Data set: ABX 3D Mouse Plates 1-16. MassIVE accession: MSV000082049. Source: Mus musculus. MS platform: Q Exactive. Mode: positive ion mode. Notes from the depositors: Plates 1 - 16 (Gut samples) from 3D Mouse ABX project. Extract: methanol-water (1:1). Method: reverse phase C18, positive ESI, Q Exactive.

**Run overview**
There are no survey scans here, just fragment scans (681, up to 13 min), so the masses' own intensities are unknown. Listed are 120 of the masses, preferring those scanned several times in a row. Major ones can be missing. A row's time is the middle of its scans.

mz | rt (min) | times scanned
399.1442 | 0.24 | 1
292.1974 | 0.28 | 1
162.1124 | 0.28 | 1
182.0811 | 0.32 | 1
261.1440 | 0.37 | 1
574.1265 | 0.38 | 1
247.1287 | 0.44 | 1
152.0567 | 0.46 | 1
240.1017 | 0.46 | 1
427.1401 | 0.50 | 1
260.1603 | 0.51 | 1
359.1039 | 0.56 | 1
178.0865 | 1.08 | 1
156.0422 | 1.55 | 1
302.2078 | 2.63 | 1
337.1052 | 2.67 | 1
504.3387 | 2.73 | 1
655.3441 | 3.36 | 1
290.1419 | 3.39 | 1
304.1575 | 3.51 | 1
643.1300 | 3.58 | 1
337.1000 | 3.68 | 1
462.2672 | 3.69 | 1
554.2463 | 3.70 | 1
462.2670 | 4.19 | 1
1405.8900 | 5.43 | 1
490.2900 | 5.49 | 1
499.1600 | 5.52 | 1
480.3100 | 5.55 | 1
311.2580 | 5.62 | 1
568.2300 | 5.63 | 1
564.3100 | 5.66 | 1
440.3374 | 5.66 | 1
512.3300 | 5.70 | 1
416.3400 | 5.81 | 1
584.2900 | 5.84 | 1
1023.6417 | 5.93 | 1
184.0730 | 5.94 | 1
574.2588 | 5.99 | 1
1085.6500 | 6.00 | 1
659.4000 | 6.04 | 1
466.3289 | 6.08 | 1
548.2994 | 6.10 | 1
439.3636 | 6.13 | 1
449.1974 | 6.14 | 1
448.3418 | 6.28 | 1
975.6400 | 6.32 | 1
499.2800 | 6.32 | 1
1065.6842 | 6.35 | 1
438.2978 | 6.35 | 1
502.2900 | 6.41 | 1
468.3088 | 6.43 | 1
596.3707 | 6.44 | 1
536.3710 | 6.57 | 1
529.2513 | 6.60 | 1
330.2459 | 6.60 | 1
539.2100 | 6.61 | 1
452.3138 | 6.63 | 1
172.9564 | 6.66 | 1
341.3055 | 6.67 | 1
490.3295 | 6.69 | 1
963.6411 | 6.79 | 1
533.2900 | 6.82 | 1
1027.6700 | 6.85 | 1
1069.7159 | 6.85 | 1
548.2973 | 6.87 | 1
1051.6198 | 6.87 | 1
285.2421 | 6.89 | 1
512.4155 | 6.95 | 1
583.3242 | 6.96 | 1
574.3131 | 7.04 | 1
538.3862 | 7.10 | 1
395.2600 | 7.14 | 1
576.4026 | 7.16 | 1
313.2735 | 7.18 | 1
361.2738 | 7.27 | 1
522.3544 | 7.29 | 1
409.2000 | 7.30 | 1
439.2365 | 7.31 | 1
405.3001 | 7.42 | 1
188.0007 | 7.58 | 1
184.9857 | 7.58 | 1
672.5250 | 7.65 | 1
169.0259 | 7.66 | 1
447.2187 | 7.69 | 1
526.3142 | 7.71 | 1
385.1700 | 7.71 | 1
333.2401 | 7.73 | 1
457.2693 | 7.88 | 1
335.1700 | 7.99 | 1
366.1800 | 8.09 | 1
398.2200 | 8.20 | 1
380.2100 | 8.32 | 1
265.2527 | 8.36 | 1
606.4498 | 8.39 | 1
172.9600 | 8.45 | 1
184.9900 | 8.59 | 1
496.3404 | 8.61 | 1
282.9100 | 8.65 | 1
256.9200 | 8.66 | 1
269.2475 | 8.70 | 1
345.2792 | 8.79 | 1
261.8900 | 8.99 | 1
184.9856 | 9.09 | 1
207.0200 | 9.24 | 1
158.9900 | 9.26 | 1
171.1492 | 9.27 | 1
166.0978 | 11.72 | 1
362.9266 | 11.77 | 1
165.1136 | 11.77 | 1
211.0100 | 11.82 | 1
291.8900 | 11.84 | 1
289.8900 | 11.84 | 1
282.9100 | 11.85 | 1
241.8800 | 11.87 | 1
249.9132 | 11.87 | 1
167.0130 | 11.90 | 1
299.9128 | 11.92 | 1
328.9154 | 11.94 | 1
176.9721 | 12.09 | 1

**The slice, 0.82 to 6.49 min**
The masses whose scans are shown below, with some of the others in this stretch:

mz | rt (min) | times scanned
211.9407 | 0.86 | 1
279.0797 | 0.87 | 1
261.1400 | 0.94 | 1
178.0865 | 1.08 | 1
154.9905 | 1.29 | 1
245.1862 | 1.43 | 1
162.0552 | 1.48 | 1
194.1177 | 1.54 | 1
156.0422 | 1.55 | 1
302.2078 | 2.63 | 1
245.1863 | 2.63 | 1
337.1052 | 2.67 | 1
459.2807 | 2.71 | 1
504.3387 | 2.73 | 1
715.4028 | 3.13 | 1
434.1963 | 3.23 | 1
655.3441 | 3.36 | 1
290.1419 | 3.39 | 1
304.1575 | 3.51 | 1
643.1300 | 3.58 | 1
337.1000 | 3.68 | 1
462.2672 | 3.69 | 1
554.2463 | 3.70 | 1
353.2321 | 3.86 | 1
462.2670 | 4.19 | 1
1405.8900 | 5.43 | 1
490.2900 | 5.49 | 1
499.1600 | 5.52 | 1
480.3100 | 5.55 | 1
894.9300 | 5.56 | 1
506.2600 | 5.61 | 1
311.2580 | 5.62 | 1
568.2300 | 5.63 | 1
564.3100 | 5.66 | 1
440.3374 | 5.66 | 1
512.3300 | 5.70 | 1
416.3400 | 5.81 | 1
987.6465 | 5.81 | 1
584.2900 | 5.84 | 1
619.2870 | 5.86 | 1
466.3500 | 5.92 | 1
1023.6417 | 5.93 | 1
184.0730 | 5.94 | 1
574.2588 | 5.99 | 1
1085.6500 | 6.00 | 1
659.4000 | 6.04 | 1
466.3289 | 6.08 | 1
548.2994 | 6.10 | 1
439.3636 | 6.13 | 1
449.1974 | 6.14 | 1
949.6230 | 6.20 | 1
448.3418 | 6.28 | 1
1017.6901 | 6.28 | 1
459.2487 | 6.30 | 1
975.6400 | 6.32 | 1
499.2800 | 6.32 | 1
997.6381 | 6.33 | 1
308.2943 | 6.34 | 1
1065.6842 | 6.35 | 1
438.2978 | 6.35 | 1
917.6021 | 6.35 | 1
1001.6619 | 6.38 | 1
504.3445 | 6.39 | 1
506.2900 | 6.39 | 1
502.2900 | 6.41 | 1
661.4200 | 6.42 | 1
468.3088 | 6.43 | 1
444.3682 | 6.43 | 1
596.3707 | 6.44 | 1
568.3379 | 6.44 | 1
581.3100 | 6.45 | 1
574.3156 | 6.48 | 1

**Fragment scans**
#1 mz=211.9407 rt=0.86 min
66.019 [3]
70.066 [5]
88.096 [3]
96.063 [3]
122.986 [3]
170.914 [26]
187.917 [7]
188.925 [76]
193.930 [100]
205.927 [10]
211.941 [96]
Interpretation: Likely inorganic or metal-containing ion. (p = 0.80)

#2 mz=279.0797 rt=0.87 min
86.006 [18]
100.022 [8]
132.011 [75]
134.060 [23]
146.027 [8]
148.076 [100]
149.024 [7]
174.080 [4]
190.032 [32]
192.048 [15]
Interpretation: Tentatively O=C(O)C1CSC(Cc2c[nH]c3ccc(O)cc23)N1 (C13H14N2O3S, [M+H]+). (p = 0.69).
Structure candidates for C13H14N2O3S [M+H]+, most likely first: O=C(O)C1CSC(Cc2c[nH]c3ccc(O)cc23)N1: 0.69 | not listed: 0.31
Assigned peaks: 86.006: C3H4NS+ | 100.022: C4H6NS+ | 132.011: C4H6NO2S+ | 134.060: C8H8NO+ | 146.027: C5H8NO2S+ | 148.076: C9H10NO+ | 149.024: C8H5O3+ | 190.032: C10H8NOS+ (loss of C3H7NO2) | 192.048: C10H10NOS+ (loss of C3H5NO2)

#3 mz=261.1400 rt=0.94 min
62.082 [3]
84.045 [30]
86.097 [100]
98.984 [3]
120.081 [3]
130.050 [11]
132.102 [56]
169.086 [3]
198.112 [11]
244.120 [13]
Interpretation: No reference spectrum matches. Formula: undetermined. Low-mass fragments fit 86.097 C5H12N+, 84.045 C4H6NO+. Often a marker: 86.097 (leucine or isoleucine immonium), 84.045 (glutamate or glutamine fragment); isomers are possible.

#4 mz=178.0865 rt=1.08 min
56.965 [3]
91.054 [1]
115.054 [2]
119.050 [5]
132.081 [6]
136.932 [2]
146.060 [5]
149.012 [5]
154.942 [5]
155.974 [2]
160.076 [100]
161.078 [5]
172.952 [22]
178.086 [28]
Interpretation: Likely 5-Hydroxytryptophol, OCCc1c[nH]c2ccc(O)cc12 (C10H11NO2, [M+H]+). (p = 0.74).
Structure candidates for C10H11NO2 [M+H]+, most likely first: 5-Hydroxytryptophol, OCCc1c[nH]c2ccc(O)cc12: 0.74 | not listed: 0.26
Assigned peaks: 119.050: C8H7O+ (loss of C2H5NO) | 132.081: C9H10N+ (loss of CH2O2) | 146.060: C9H8NO+ (loss of CH4O) | 160.076: C10H10NO+ (loss of H2O) | 178.086: C10H12NO2+ precursor

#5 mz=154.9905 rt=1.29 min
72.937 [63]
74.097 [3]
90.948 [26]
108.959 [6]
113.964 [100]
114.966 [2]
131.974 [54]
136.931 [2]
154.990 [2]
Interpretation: Likely inorganic or metal-containing ion. (p = 0.80)

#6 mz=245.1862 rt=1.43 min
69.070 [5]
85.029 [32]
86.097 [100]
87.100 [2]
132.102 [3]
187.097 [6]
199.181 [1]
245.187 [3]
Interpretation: Tentatively Leucylleucine, CC(C)CC(N)C(=O)NC(CC(C)C)C(=O)O or a related isomer (C12H24N2O3, [M+H]+). (p = 0.56). Class: Carboxylic acids and derivatives.
Assigned peaks: 69.070: C5H9+ | 85.029: C4H5O2+ | 86.097: C5H12N+ | 245.187: C12H25N2O3+ precursor

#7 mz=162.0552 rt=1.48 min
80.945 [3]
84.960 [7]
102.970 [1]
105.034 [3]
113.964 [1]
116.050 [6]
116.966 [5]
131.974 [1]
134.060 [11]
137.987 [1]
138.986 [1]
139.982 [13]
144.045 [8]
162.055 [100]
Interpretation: Ion C9H8NO2+, likely [M+H]+ of C9H7NO2; structure open. (p = 0.83).
Structure candidates for C9H7NO2 [M+H]+, most likely first: 2,4-Quinolinediol, Oc1cc(O)c2ccccc2n1: 0.13 | 2,3-dihydroisoquinoline-1,4-dione, O=C1CNC(=O)c2ccccc21: 0.04 | quinoline-2,6-diol, Oc1ccc2nc(O)ccc2c1: 0.03 | 1,2-dihydroisoquinoline-3,4-dione, O=C1NCc2ccccc2C1=O: 0.03 | not listed: 0.77
Assigned peaks: 105.034: C7H5O+ (loss of C2H3NO) | 116.050: C8H6N+ (loss of CH2O2) | 134.060: C8H8NO+ (loss of CO) | 144.045: C9H6NO+ (loss of H2O) | 162.055: C9H8NO2+ precursor

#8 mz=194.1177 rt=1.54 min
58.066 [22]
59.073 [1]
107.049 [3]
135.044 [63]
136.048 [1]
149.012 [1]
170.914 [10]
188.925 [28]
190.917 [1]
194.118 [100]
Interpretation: Tentatively (4-carboxyphenyl)methyl-trimethylazanium, C[N+](C)(C)Cc1ccc(C(=O)O)cc1 or a related isomer (C11H16NO2, [M]+). (p = 0.52). Class: Benzene and substituted derivatives.
Structure candidates for C11H16NO2 [M]+, most likely first: (4-carboxyphenyl)methyl-trimethylazanium, C[N+](C)(C)Cc1ccc(C(=O)O)cc1: 0.43 | (3-carboxyphenyl)methyl-trimethylazanium, C[N+](C)(C)Cc1cccc(C(=O)O)c1: 0.03 | not listed: 0.54
Assigned peaks: 58.066: C3H8N+ | 107.049: C7H7O+ (loss of C4H9NO) | 135.044: C8H7O2+ (loss of C3H9N) | 194.118: C11H16NO2+ precursor

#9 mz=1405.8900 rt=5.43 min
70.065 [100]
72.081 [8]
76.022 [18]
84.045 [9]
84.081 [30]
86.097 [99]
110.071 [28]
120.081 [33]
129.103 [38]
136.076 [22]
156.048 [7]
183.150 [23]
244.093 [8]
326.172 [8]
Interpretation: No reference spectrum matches. Formula: undetermined. Low-mass fragments fit 136.076 C8H10NO+, 129.103 C6H13N2O+, 120.081 C8H10N+, 110.071 C5H8N3+, 86.097 C5H12N+, 84.081 C5H10N+, 84.045 C4H6NO+, 72.081 C4H10N+, 70.065 C4H8N+. Often a marker: 136.076 (tyrosine immonium), 120.081 (phenylalanine immonium), 110.071 (histidine immonium); isomers are possible.

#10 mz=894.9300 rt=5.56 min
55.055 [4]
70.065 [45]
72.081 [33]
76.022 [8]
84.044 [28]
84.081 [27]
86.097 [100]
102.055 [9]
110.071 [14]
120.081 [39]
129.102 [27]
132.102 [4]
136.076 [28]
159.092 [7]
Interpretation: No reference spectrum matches. Formula: undetermined. Low-mass fragments fit 159.092 C10H11N2+, 136.076 C8H10NO+, 129.102 C6H13N2O+, 120.081 C8H10N+, 110.071 C5H8N3+, 102.055 C4H8NO2+, 86.097 C5H12N+, 84.081 C5H10N+, 84.044 C4H6NO+, 72.081 C4H10N+, 70.065 C4H8N+. Often a marker: 136.076 (tyrosine immonium), 120.081 (phenylalanine immonium), 86.097 (leucine or isoleucine immonium); isomers are possible.

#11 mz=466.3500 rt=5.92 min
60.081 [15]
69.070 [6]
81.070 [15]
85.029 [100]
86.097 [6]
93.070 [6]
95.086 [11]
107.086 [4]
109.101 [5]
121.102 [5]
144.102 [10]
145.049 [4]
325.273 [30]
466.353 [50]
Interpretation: Tentatively the lipid CAR 20:3;O (C27H47NO5, [M+H]+). (p = 0.54).
Assigned peaks: 60.081: C3H10N+ | 69.070: C5H9+ | 81.070: C6H9+ | 85.029: C4H5O2+ | 86.097: C5H12N+ | 93.070: C7H9+ | 95.086: C7H11+ | 109.101: C8H13+ | 121.102: C9H13+ | 144.102: C7H14NO2+ | 325.273: C20H37O3+ | 466.353: C27H48NO5+ precursor

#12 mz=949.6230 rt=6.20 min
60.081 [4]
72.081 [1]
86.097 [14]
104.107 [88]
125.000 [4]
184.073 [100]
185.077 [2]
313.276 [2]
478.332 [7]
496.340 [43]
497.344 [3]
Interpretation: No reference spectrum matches. Formula: undetermined. Low-mass fragments fit 104.107 C5H14NO+, 86.097 C5H12N+. Often a marker: 104.107 (choline); isomers are possible.

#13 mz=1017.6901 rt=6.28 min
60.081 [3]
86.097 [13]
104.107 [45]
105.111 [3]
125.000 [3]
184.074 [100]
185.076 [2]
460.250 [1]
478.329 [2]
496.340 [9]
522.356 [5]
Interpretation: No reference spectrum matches. Formula: undetermined. Low-mass fragments fit 104.107 C5H14NO+, 86.097 C5H12N+. Often a marker: 104.107 (choline); isomers are possible.

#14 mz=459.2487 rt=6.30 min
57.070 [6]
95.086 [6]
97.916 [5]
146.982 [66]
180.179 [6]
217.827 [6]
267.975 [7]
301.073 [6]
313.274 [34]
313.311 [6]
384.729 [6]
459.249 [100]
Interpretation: Ion C21H41NaO7P+, likely [M+Na]+ of C21H41O7P; structure open. (p = 0.74).
Structure candidates for C21H41O7P [M+Na]+, most likely first: C=COP(=O)(O)OCC(O)COC(=O)CCCCCCCCCCCCCCC: 0.25 | CCCCCCCCCCCCCCCC(=O)OCC(O)COP1(=O)OCCO1 (in silico): 0.10 | not listed: 0.65
Assigned peaks: 57.070: C4H9+ | 95.086: C7H11+ | 146.982: C2H5NaO4P+ | 313.274: C19H37O3+ | 313.311: C20H41O2+ | 459.249: C21H41NaO7P+ precursor

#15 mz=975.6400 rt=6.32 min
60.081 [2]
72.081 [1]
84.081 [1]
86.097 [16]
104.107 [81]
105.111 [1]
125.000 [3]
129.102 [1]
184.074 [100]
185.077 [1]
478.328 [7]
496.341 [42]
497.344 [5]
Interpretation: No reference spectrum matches. Formula: undetermined. Low-mass fragments fit 104.107 C5H14NO+, 86.097 C5H12N+. Often a marker: 104.107 (choline); isomers are possible.

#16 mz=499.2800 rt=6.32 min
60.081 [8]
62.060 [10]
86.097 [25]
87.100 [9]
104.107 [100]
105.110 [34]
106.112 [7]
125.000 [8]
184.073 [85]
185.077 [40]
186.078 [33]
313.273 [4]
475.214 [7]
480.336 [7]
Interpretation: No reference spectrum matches. Formula: undetermined. Low-mass fragments fit 104.107 C5H14NO+, 86.097 C5H12N+, 62.060 C2H8NO+, 60.081 C3H10N+. Often a marker: 104.107 (choline); isomers are possible.

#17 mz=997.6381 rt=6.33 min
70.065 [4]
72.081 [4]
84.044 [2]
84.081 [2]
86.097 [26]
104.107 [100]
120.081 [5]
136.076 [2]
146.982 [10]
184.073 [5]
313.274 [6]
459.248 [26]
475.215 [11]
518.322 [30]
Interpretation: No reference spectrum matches. Formula: undetermined. Low-mass fragments fit 104.107 C5H14NO+, 86.097 C5H12N+. Often a marker: 104.107 (choline); isomers are possible.

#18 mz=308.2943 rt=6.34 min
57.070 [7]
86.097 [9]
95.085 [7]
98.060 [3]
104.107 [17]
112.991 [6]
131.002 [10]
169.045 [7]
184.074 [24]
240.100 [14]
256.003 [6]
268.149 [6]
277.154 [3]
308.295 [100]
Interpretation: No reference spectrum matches. Formula: undetermined. Low-mass fragments fit 104.107 C5H14NO+, 98.060 C5H8NO+, 95.085 C7H11+, 86.097 C5H12N+, 57.070 C4H9+. Often a marker: 104.107 (choline); isomers are possible.

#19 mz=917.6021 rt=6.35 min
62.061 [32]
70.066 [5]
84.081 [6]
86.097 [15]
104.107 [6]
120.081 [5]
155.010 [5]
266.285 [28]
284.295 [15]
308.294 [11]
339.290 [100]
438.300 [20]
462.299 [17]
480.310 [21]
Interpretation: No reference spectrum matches. Formula: undetermined. Low-mass fragments fit 120.081 C8H10N+, 104.107 C5H14NO+, 86.097 C5H12N+, 84.081 C5H10N+, 62.061 C2H8NO+. Often a marker: 86.097 (leucine or isoleucine immonium); isomers are possible.

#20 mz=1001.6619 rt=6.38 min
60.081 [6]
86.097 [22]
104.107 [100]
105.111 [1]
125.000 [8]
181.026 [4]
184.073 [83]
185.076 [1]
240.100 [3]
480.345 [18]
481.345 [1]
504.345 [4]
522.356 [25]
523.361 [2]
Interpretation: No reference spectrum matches. Formula: undetermined. Low-mass fragments fit 104.107 C5H14NO+, 86.097 C5H12N+, 60.081 C3H10N+. Often a marker: 104.107 (choline); isomers are possible.

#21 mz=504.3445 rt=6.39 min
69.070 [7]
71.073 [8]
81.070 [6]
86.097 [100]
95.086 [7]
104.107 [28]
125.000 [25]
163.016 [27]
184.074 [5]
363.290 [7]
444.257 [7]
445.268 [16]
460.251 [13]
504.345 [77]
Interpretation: Ion formula probably C26H51NO6P+. (p = 0.84).
Assigned peaks: 69.070: C5H9+ | 81.070: C6H9+ | 86.097: C5H12N+ | 95.086: C7H11+ | 104.107: C5H14NO+ | 125.000: C2H6O4P+ | 163.016: C5H8O4P+ | 184.074: C5H15NO4P+ | 363.290: C23H39O3+ | 504.345: C26H51NO6P+ precursor

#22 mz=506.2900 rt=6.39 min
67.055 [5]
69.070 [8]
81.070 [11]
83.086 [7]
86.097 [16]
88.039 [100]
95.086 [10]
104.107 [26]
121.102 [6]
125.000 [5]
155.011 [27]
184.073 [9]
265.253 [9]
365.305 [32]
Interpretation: Ion formula probably C24H45NO8P+. This ion alone may not settle the call. (p = 0.53).
Assigned peaks: 67.055: C5H7+ | 69.070: C5H9+ | 81.070: C6H9+ | 83.086: C6H11+ | 86.097: C5H12N+ | 88.039: C3H6NO2+ | 95.086: C7H11+ | 104.107: C5H14NO+ | 121.102: C9H13+ | 125.000: C2H6O4P+ | 155.011: C3H8O5P+ | 184.073: C5H15NO4P+ | 265.253: C18H33O+ | 365.305: C23H41O3+

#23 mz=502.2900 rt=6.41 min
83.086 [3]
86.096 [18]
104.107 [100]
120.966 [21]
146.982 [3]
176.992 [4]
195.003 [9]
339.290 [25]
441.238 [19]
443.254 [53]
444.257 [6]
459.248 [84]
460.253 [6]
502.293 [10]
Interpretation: Likely the lipid LPE 18:1 (C23H46NO7P, [M+Na]+). (p = 0.87).
Assigned peaks: 86.096: C5H12N+ | 104.107: C5H14NO+ | 195.003: C3H9NaO6P+ | 339.290: C21H39O3+ | 441.238: C21H39NaO6P+ (loss of C2H7NO) | 459.248: C21H41NaO7P+ (loss of C2H5N) | 502.293: C23H46NNaO7P+ precursor

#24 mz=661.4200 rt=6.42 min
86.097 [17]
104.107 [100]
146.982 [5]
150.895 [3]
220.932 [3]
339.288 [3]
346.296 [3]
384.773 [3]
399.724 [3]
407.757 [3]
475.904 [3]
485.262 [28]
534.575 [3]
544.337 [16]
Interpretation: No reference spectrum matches. Formula: undetermined. Low-mass fragments fit 104.107 C5H14NO+, 86.097 C5H12N+. Often a marker: 104.107 (choline), 86.097 (leucine or isoleucine immonium); isomers are possible.

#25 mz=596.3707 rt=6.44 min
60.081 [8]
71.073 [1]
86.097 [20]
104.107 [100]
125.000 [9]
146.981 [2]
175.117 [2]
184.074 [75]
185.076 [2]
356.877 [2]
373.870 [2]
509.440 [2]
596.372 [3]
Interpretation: Tentatively the lipid LPC 24:6 (C32H54NO7P, [M+H]+). (p = 0.58).
Assigned peaks: 60.081: C3H10N+ | 86.097: C5H12N+ | 104.107: C5H14NO+ | 125.000: C2H6O4P+ | 184.074: C5H15NO4P+ | 596.372: C32H55NO7P+ precursor

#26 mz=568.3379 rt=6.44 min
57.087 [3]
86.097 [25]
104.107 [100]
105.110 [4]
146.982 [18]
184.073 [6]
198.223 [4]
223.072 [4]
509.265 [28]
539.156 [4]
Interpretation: Tentatively the lipid LPC 20:3 (C28H52NO7P, [M+Na]+). (p = 0.63).
Assigned peaks: 86.097: C5H12N+ | 104.107: C5H14NO+ | 146.982: C2H5NaO4P+ | 509.265: C25H43NaO7P+ (loss of C3H9N)

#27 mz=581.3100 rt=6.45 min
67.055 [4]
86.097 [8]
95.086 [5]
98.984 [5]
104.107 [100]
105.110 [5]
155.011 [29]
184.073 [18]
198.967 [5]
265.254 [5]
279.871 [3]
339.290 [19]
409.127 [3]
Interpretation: The ion is C27H50O11P+. A better scan would help confirm this. Much of the strong signal is not assigned to this ion.

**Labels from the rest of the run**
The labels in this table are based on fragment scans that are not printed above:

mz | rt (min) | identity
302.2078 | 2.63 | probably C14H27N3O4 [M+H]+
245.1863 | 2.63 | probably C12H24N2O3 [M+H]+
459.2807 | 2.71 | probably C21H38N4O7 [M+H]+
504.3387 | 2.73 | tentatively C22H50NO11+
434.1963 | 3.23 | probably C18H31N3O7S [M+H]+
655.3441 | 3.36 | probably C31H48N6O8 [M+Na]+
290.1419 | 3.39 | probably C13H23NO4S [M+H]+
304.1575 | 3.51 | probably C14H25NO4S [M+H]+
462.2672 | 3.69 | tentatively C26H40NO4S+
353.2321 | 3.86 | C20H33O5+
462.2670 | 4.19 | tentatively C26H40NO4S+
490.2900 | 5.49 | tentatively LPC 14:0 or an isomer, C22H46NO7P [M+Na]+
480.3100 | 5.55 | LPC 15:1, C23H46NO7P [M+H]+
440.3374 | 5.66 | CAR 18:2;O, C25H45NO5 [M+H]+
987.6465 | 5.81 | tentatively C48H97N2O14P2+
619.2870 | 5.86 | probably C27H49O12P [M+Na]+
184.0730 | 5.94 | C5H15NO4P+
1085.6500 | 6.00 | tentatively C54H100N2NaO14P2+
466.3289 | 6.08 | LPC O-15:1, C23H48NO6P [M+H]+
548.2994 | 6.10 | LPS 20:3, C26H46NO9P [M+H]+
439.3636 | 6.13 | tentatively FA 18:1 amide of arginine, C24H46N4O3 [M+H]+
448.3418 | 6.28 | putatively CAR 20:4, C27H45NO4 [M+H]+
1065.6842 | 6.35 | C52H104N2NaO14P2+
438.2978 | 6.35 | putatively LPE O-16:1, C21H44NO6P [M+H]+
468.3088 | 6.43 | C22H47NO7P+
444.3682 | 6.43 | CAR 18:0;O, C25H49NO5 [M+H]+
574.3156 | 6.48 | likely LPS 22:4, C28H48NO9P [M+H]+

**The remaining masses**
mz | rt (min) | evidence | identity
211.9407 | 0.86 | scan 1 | probably an inorganic or metal-containing ion
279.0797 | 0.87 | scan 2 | tentatively O=C(O)C1CSC(Cc2c[nH]c3ccc(O)cc23)N1, C13H14N2O3S [M+H]+
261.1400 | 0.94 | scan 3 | unknown
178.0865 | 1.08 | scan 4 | likely 5-Hydroxytryptophol, C10H11NO2 [M+H]+
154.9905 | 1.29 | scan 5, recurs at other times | probably an inorganic or metal-containing ion (perhaps background, or a peak's tail)
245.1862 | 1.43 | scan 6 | tentatively Leucylleucine or an isomer, C12H24N2O3 [M+H]+
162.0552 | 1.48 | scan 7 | probably C9H7NO2 [M+H]+
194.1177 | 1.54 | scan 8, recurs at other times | tentatively (4-carboxyphenyl)methyl-trimethylazanium or an isomer, C11H16NO2 [M]+, usually a lab contaminant (perhaps background, or a peak's tail)
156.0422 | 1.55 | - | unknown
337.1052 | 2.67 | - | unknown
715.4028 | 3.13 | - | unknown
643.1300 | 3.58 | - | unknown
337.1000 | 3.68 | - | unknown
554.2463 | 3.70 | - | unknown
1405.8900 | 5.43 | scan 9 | unknown
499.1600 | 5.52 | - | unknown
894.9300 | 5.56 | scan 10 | unknown
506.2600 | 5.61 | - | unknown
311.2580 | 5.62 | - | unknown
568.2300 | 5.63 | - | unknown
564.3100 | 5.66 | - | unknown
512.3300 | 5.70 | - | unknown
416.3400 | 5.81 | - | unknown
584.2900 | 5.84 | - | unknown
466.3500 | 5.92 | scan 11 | tentatively CAR 20:3;O, C27H47NO5 [M+H]+
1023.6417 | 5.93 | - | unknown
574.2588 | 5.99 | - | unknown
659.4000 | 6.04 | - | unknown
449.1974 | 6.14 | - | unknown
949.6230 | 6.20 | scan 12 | unknown
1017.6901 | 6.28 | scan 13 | unknown
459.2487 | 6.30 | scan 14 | probably C21H41O7P [M+Na]+
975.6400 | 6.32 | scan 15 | unknown
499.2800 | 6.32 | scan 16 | unknown
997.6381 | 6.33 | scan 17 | unknown
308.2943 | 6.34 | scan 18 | unknown
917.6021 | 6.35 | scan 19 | unknown
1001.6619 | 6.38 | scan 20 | unknown
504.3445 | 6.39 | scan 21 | tentatively C26H51NO6P+
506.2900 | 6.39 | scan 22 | tentatively C24H45NO8P+
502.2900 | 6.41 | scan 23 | likely LPE 18:1, C23H46NO7P [M+Na]+
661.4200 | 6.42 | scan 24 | unknown
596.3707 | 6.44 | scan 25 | tentatively LPC 24:6, C32H54NO7P [M+H]+
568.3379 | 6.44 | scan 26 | tentatively LPC 20:3, C28H52NO7P [M+Na]+
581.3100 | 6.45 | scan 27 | probably C27H50O11P+ (the spectrum may be mixed)